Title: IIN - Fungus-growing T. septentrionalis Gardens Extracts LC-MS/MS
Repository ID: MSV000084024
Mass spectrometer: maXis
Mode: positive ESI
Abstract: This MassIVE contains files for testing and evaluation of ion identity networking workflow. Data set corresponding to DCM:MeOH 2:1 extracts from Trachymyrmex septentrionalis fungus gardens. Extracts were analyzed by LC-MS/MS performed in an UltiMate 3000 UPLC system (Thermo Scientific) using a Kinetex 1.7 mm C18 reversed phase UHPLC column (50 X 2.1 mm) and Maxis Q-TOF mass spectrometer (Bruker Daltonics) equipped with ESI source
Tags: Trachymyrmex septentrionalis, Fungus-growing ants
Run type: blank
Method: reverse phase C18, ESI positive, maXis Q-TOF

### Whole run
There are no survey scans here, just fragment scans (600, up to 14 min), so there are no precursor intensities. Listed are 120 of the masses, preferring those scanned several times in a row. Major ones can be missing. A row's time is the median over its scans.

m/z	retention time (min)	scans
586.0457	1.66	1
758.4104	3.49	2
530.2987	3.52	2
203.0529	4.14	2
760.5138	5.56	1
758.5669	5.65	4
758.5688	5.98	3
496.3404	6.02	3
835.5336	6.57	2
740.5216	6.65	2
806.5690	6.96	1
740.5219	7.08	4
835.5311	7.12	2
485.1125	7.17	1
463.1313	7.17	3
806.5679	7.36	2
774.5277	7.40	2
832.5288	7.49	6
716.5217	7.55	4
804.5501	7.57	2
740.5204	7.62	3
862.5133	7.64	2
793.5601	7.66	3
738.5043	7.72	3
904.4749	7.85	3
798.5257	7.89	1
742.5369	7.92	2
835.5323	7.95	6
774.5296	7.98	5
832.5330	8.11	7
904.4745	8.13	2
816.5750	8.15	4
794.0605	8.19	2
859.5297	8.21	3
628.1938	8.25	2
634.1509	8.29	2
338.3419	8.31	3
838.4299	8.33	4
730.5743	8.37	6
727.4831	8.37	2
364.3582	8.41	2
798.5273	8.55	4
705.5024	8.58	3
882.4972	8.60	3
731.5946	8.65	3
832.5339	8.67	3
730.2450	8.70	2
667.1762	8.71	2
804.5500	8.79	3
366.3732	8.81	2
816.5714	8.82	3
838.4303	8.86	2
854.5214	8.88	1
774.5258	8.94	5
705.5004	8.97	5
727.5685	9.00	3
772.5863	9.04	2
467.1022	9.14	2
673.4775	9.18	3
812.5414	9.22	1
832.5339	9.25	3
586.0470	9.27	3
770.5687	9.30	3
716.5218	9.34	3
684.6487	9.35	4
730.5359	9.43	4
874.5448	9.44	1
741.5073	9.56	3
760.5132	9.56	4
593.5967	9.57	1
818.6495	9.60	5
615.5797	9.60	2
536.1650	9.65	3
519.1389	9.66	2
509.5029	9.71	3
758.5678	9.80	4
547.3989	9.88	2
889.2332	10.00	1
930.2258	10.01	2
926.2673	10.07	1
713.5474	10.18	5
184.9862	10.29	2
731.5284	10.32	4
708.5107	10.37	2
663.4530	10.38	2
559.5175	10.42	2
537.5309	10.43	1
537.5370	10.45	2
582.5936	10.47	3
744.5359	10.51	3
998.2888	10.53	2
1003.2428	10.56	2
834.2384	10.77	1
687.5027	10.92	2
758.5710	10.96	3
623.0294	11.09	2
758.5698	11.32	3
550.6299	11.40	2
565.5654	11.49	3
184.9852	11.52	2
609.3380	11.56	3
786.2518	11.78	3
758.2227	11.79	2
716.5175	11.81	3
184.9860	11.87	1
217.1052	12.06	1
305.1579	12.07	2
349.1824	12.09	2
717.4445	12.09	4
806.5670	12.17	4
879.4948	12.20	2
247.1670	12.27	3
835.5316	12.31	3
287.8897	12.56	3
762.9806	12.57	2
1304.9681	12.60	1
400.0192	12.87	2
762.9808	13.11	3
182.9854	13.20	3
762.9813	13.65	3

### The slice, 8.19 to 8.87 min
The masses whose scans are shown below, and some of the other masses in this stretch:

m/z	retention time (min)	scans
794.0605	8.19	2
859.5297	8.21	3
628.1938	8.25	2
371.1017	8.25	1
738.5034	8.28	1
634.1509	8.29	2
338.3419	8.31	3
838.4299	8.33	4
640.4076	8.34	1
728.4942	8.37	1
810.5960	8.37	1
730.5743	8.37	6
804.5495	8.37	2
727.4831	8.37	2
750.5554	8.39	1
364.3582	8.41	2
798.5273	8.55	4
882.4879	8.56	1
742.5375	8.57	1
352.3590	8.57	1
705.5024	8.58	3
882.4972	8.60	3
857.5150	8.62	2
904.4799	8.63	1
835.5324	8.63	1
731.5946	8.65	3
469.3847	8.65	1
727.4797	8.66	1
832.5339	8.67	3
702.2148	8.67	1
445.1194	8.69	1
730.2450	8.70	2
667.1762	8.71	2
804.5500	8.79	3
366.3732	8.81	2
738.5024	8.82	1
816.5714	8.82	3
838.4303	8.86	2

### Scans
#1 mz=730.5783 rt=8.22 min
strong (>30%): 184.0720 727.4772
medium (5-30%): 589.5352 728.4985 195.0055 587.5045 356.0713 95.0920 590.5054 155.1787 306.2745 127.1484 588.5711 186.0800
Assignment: Ion formula probably C41H81NO7P+.
Peak assignments:
m/z 127.1484 C9H19+
m/z 155.1787 C11H23+
m/z 184.0720 C5H15NO4P+
m/z 195.0055 C5H8O6P+
m/z 587.5045 C38H67O4+
m/z 588.5711 C39H74NO2+

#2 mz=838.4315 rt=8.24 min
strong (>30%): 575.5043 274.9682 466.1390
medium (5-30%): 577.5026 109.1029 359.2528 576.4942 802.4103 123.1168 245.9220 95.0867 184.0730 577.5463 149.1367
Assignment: Mass differences fit 2 H2O to 802.4103. Fragments with one fitting formula: 123.1168 C9H15+, 95.0867 C7H11+. No confident formula. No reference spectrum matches.

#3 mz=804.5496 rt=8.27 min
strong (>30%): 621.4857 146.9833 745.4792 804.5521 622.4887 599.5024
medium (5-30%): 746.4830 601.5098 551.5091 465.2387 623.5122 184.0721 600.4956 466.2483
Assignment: C44H80NNaO8P+; most likely C44H80NO8P as [M+Na]+. No structure assigned. Confidence 0.74.
Peak assignments:
m/z 146.9833 C4H4O4P+
m/z 745.4792 C41H71NaO8P+ (C3H9N lost)
m/z 804.5521 C44H80NNaO8P+ (precursor)

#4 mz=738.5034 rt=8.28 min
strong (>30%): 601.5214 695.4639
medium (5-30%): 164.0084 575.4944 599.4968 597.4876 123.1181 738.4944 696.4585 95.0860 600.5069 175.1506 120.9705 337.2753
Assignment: Ion formula probably C39H74NNaO8P+. Confidence 0.59.
Peak assignments:
m/z 95.0860 C7H11+
m/z 123.1181 C9H15+
m/z 164.0084 C2H8NNaO4P+
m/z 337.2753 C21H37O3+
m/z 695.4639 C37H69NaO8P+ (C2H5N lost)
m/z 696.4585 C36H68NNaO8P+ (C3H6 lost)

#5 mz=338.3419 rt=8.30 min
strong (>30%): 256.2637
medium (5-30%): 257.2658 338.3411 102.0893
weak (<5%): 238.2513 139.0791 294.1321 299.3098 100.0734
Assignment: [M+H]+ of C22H43NO; a weak lead is N-cyclohexylhexadecanamide, CCCCCCCCCCCCCCCC(=O)NC1CCCCC1 or something close to it. A better scan would help confirm this. Confidence 0.67.
Peak assignments:
m/z 238.2513 C16H32N+
m/z 256.2637 C16H34NO+ (C6H10 lost)
m/z 338.3411 C22H44NO+ (precursor)

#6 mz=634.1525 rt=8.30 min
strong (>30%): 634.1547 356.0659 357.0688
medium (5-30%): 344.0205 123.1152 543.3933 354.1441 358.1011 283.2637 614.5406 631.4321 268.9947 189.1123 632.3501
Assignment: Candidate ion formulas, none certain: C30H29NNaO13+ 0.10. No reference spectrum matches.

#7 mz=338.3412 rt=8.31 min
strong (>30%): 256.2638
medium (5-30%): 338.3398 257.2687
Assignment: [M+H]+ of C22H43NO; a weak lead is N-cyclohexylhexadecanamide, CCCCCCCCCCCCCCCC(=O)NC1CCCCC1 or something close to it. A better scan would help confirm this. Confidence 0.67.
Peak assignments:
m/z 256.2638 C16H34NO+ (C6H10 lost)
m/z 338.3398 C22H44NO+ (precursor)

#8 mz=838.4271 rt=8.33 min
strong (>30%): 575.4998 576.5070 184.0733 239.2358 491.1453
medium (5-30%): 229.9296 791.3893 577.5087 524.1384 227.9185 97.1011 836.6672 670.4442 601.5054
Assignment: Fragments with one fitting formula: 97.1011 C7H13+. No confident formula. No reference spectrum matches.

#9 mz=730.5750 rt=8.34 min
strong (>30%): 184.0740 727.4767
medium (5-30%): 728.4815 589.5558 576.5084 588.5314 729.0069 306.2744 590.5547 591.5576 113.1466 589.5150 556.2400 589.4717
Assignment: Ion formula probably C41H81NO7P+. Confidence 0.65. Class: Glycerophospholipids.
Peak assignments:
m/z 589.5558 C39H73O3+

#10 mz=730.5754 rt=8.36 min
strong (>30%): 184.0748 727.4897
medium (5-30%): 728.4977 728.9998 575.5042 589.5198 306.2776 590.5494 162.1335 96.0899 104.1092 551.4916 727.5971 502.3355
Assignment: Ion formula probably C41H81NO7P+. Confidence 0.79.
Peak assignments:
m/z 184.0748 C12H10NO+
m/z 306.2776 C20H36NO+
m/z 575.5042 C37H67O4+
m/z 589.5198 C38H69O4+
m/z 590.5494 C38H72NO3+

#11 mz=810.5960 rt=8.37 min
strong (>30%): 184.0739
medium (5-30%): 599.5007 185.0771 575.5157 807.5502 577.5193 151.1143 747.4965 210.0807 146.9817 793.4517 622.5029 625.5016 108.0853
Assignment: Probably PC 38:4, C46H84NO8P, as [M+H]+. Confidence 0.74.
Peak assignments:
m/z 184.0739 C5H15NO4P+
m/z 575.5157 C34H72O4P+
m/z 577.5193 C37H69O4+
m/z 599.5007 C39H67O4+

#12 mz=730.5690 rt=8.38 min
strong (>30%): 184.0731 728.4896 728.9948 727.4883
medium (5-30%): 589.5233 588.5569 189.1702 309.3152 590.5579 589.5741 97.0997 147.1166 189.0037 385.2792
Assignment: Ion formula probably C41H81NO7P+. A better scan would help confirm this.

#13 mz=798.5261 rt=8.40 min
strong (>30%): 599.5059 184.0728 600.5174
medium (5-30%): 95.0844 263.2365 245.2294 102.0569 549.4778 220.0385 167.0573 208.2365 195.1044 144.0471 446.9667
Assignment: C43H77NO10P+; most likely C43H76NO10P as [M+H]+. No structure assigned. Confidence 0.82.
Peak assignments:
m/z 95.0844 C7H11+
m/z 184.0728 C5H15NO4P+
m/z 263.2365 C18H31O+

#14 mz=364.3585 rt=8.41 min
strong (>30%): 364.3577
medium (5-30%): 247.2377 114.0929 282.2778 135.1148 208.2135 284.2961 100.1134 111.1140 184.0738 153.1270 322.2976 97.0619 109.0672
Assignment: Fragments with one fitting formula: 100.1134 C6H14N+. No confident formula. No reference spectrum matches.

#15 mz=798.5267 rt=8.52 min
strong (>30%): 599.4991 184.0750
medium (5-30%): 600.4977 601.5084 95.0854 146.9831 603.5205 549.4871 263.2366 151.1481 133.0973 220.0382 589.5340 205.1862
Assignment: Probably PS 37:4, C43H76NO10P, as [M+H]+. Confidence 0.81.
Peak assignments:
m/z 95.0854 C7H11+
m/z 146.9831 C4H4O4P+
m/z 151.1481 C11H19+
m/z 184.0750 C12H10NO+
m/z 263.2366 C18H31O+
m/z 549.4871 C35H65O4+
m/z 600.4977 C38H66NO4+
m/z 603.5205 C35H71O7+

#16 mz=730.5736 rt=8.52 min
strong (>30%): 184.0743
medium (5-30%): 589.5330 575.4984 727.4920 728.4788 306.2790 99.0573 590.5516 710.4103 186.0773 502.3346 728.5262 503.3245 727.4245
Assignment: Ion formula probably C41H81NO7P+. Confidence 0.80. Class: Glycerophospholipids.
Peak assignments:
m/z 306.2790 C20H36NO+
m/z 575.4984 C37H67O4+
m/z 589.5330 C35H74O4P+
m/z 590.5516 C38H72NO3+

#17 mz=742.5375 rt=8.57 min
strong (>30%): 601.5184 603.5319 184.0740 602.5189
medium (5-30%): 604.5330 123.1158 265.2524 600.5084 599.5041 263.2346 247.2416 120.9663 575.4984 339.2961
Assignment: Ion formula C41H77NO8P+; adduct and structure open. Confidence 0.99.
Peak assignments:
m/z 123.1158 C9H15+
m/z 247.2416 C18H31+
m/z 263.2346 C18H31O+
m/z 265.2524 C18H33O+
m/z 599.5041 C39H67O4+
m/z 600.5084 C35H71NO4P+
m/z 601.5184 C39H69O4+
m/z 603.5319 C39H71O4+

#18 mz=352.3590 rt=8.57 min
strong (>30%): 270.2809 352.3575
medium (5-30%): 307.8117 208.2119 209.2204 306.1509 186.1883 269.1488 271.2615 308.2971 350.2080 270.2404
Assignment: C23H46NO+; most likely C23H45NO as [M+H]+. No structure assigned. A better scan would help confirm this. Confidence 0.85.
Peak assignments:
m/z 270.2809 C17H36NO+ (C6H10 lost)
m/z 308.2971 C20H38NO+ (C3H8 lost)
m/z 352.3575 C23H46NO+ (precursor)
Candidates for C23H45NO [M+H]+, with the chance of each:
N-cyclohexylheptadecanamide, CCCCCCCCCCCCCCCCC(=O)NC1CCCCC1: 0.23
CCCCCCCCCCCCCCCC(=O)N(C)C1CCCCC1 (in silico): 0.03
something else: 0.74

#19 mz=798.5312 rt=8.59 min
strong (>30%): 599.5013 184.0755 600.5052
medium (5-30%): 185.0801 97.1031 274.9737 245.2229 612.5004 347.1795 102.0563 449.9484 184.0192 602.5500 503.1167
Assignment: Ion formula probably C43H77NO10P+. A better scan would help confirm this. Confidence 0.72.
Peak assignments:
m/z 102.0563 C4H8NO2+
m/z 184.0755 C12H10NO+
m/z 185.0801 C9H13O4+
m/z 599.5013 C39H67O4+
m/z 602.5500 C39H72NO3+

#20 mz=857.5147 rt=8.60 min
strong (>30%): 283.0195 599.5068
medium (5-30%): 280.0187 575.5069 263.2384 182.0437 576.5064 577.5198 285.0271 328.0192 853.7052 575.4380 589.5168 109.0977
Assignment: Probably PI 34:2, C43H79O13P, as [M+Na]+. Confidence 0.74.
Peak assignments:
m/z 263.2384 C18H31O+
m/z 575.5069 C37H67O4+
m/z 599.5068 C39H67O4+

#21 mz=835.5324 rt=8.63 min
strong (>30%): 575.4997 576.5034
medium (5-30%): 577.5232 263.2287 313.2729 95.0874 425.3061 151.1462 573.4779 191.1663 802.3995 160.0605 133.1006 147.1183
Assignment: Probably PI 34:2, C43H79O13P, as [M+H]+. Confidence 0.74.
Peak assignments:
m/z 133.1006 C10H13+
m/z 313.2729 C19H37O3+
m/z 425.3061 C28H41O3+
m/z 577.5232 C37H69O4+

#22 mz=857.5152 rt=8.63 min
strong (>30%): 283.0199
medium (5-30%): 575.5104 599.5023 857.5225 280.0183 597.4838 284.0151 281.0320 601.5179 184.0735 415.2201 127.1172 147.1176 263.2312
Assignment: Probably PI 34:2, C43H79O13P, as [M+Na]+. Confidence 0.74.
Peak assignments:
m/z 147.1176 C11H15+
m/z 857.5225 C43H79NaO13P+ (precursor)

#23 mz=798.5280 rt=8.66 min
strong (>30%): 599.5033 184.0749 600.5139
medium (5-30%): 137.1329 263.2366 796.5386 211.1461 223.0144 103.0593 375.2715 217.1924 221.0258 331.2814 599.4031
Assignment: Probably PS 37:4, C43H76NO10P, as [M+H]+. A better scan would help confirm this. Confidence 0.72.
Peak assignments:
m/z 137.1329 C10H17+
m/z 184.0749 C12H10NO+
m/z 223.0144 C10H8O4P+
m/z 263.2366 C18H31O+
m/z 331.2814 C19H39O4+
m/z 375.2715 C20H39O6+
m/z 599.5033 C39H67O4+

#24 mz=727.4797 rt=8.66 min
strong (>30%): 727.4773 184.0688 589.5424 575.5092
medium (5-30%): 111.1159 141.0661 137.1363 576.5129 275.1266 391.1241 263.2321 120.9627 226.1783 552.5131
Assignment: Fragments with one fitting formula: 111.1159 C8H15+. No confident formula. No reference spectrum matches.

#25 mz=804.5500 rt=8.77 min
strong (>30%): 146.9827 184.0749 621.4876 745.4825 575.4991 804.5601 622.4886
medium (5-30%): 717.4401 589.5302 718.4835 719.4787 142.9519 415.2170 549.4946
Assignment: Probably PC O-36:5;O, C44H80NO8P, as [M+Na]+. Confidence 0.74.
Peak assignments:
m/z 142.9519 C4O4P+
m/z 184.0749 C12H10NO+
m/z 622.4886 C35H70NNaO4P+
m/z 717.4401 C39H67NaO8P+ (C5H13N lost)
m/z 745.4825 C41H71NaO8P+ (C3H9N lost)
m/z 804.5601 C44H80NNaO8P+ (precursor)

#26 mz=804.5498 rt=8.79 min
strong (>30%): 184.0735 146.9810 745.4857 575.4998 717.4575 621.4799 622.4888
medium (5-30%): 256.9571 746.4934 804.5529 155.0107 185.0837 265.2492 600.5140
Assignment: Ion formula probably C44H80NNaO8P+. Confidence 0.57.
Peak assignments:
m/z 146.9810 C2H5NaO4P+
m/z 265.2492 C16H34NaO+
m/z 622.4888 C35H70NNaO4P+
m/z 804.5529 C44H80NNaO8P+ (precursor)

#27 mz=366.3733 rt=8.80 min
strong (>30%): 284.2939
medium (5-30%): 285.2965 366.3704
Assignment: [M+H]+ of C24H47NO; a weak lead is N-cyclohexyloctadecanamide, CCCCCCCCCCCCCCCCCC(=O)NC1CCCCC1 or something close to it. Confidence 0.66.
Peak assignments:
m/z 284.2939 C18H38NO+ (C6H10 lost)
m/z 366.3704 C24H48NO+ (precursor)

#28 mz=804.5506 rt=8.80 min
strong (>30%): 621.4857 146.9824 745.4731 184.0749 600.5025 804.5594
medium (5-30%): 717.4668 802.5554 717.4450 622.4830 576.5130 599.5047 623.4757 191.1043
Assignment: Probably PC 38:7, C46H78NO8P, as [M+H]+. Confidence 0.74.
Peak assignments:
m/z 184.0749 C12H10NO+
m/z 599.5047 C39H67O4+
m/z 717.4450 C41H66O8P+ (C5H13N lost)
m/z 804.5594 C46H79NO8P+ (precursor)

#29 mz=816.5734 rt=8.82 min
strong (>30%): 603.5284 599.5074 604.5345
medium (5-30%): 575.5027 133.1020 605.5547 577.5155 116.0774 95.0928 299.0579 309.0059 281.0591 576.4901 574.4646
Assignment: Ion formula probably C44H83NO10P+. Confidence 0.69.
Peak assignments:
m/z 133.1020 C10H13+
m/z 574.4646 C32H64NO7+
m/z 575.5027 C37H67O4+
m/z 577.5155 C37H69O4+

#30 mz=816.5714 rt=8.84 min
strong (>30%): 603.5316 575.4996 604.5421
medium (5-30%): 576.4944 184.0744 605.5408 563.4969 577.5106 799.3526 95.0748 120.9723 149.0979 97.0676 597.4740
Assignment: Ion formula probably C44H83NO10P+. Confidence 0.66.
Peak assignments:
m/z 597.4740 C35H65O7+
m/z 603.5316 C39H71O4+

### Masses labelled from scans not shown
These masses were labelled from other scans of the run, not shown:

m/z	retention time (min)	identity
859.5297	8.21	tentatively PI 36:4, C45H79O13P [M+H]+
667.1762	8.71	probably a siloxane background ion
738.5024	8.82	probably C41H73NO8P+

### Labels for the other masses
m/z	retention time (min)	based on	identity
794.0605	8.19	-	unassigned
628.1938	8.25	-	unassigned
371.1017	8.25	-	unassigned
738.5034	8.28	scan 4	tentatively C39H74NNaO8P+
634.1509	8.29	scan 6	unassigned
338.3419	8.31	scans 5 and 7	tentatively N-cyclohexylhexadecanamide or an isomer, C22H43NO [M+H]+, usually a lab contaminant
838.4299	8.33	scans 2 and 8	unassigned
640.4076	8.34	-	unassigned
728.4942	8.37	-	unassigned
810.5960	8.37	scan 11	likely PC 38:4, C46H84NO8P [M+H]+
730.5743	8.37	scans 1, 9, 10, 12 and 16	tentatively C41H81NO7P+
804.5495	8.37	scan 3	probably C44H80NO8P [M+Na]+
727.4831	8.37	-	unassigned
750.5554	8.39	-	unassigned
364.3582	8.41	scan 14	unassigned
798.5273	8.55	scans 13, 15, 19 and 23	likely PS 37:4, C43H76NO10P [M+H]+
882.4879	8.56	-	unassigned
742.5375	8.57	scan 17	C41H77NO8P+
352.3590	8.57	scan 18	probably C23H45NO [M+H]+
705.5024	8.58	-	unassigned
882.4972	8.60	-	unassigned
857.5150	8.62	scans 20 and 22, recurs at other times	likely PI 34:2, C43H79O13P [M+Na]+ (perhaps background, or a peak's tail)
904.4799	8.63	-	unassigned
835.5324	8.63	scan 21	likely PI 34:2, C43H79O13P [M+H]+
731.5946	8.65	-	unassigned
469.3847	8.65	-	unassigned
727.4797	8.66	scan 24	unassigned
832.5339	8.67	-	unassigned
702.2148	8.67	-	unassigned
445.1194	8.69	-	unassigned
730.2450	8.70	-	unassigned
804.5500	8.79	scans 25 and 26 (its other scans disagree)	likely PC O-36:5;O, C44H80NO8P [M+Na]+
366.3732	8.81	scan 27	tentatively N-cyclohexyloctadecanamide or an isomer, C24H47NO [M+H]+, usually a lab contaminant
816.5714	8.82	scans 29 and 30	tentatively C44H83NO10P+
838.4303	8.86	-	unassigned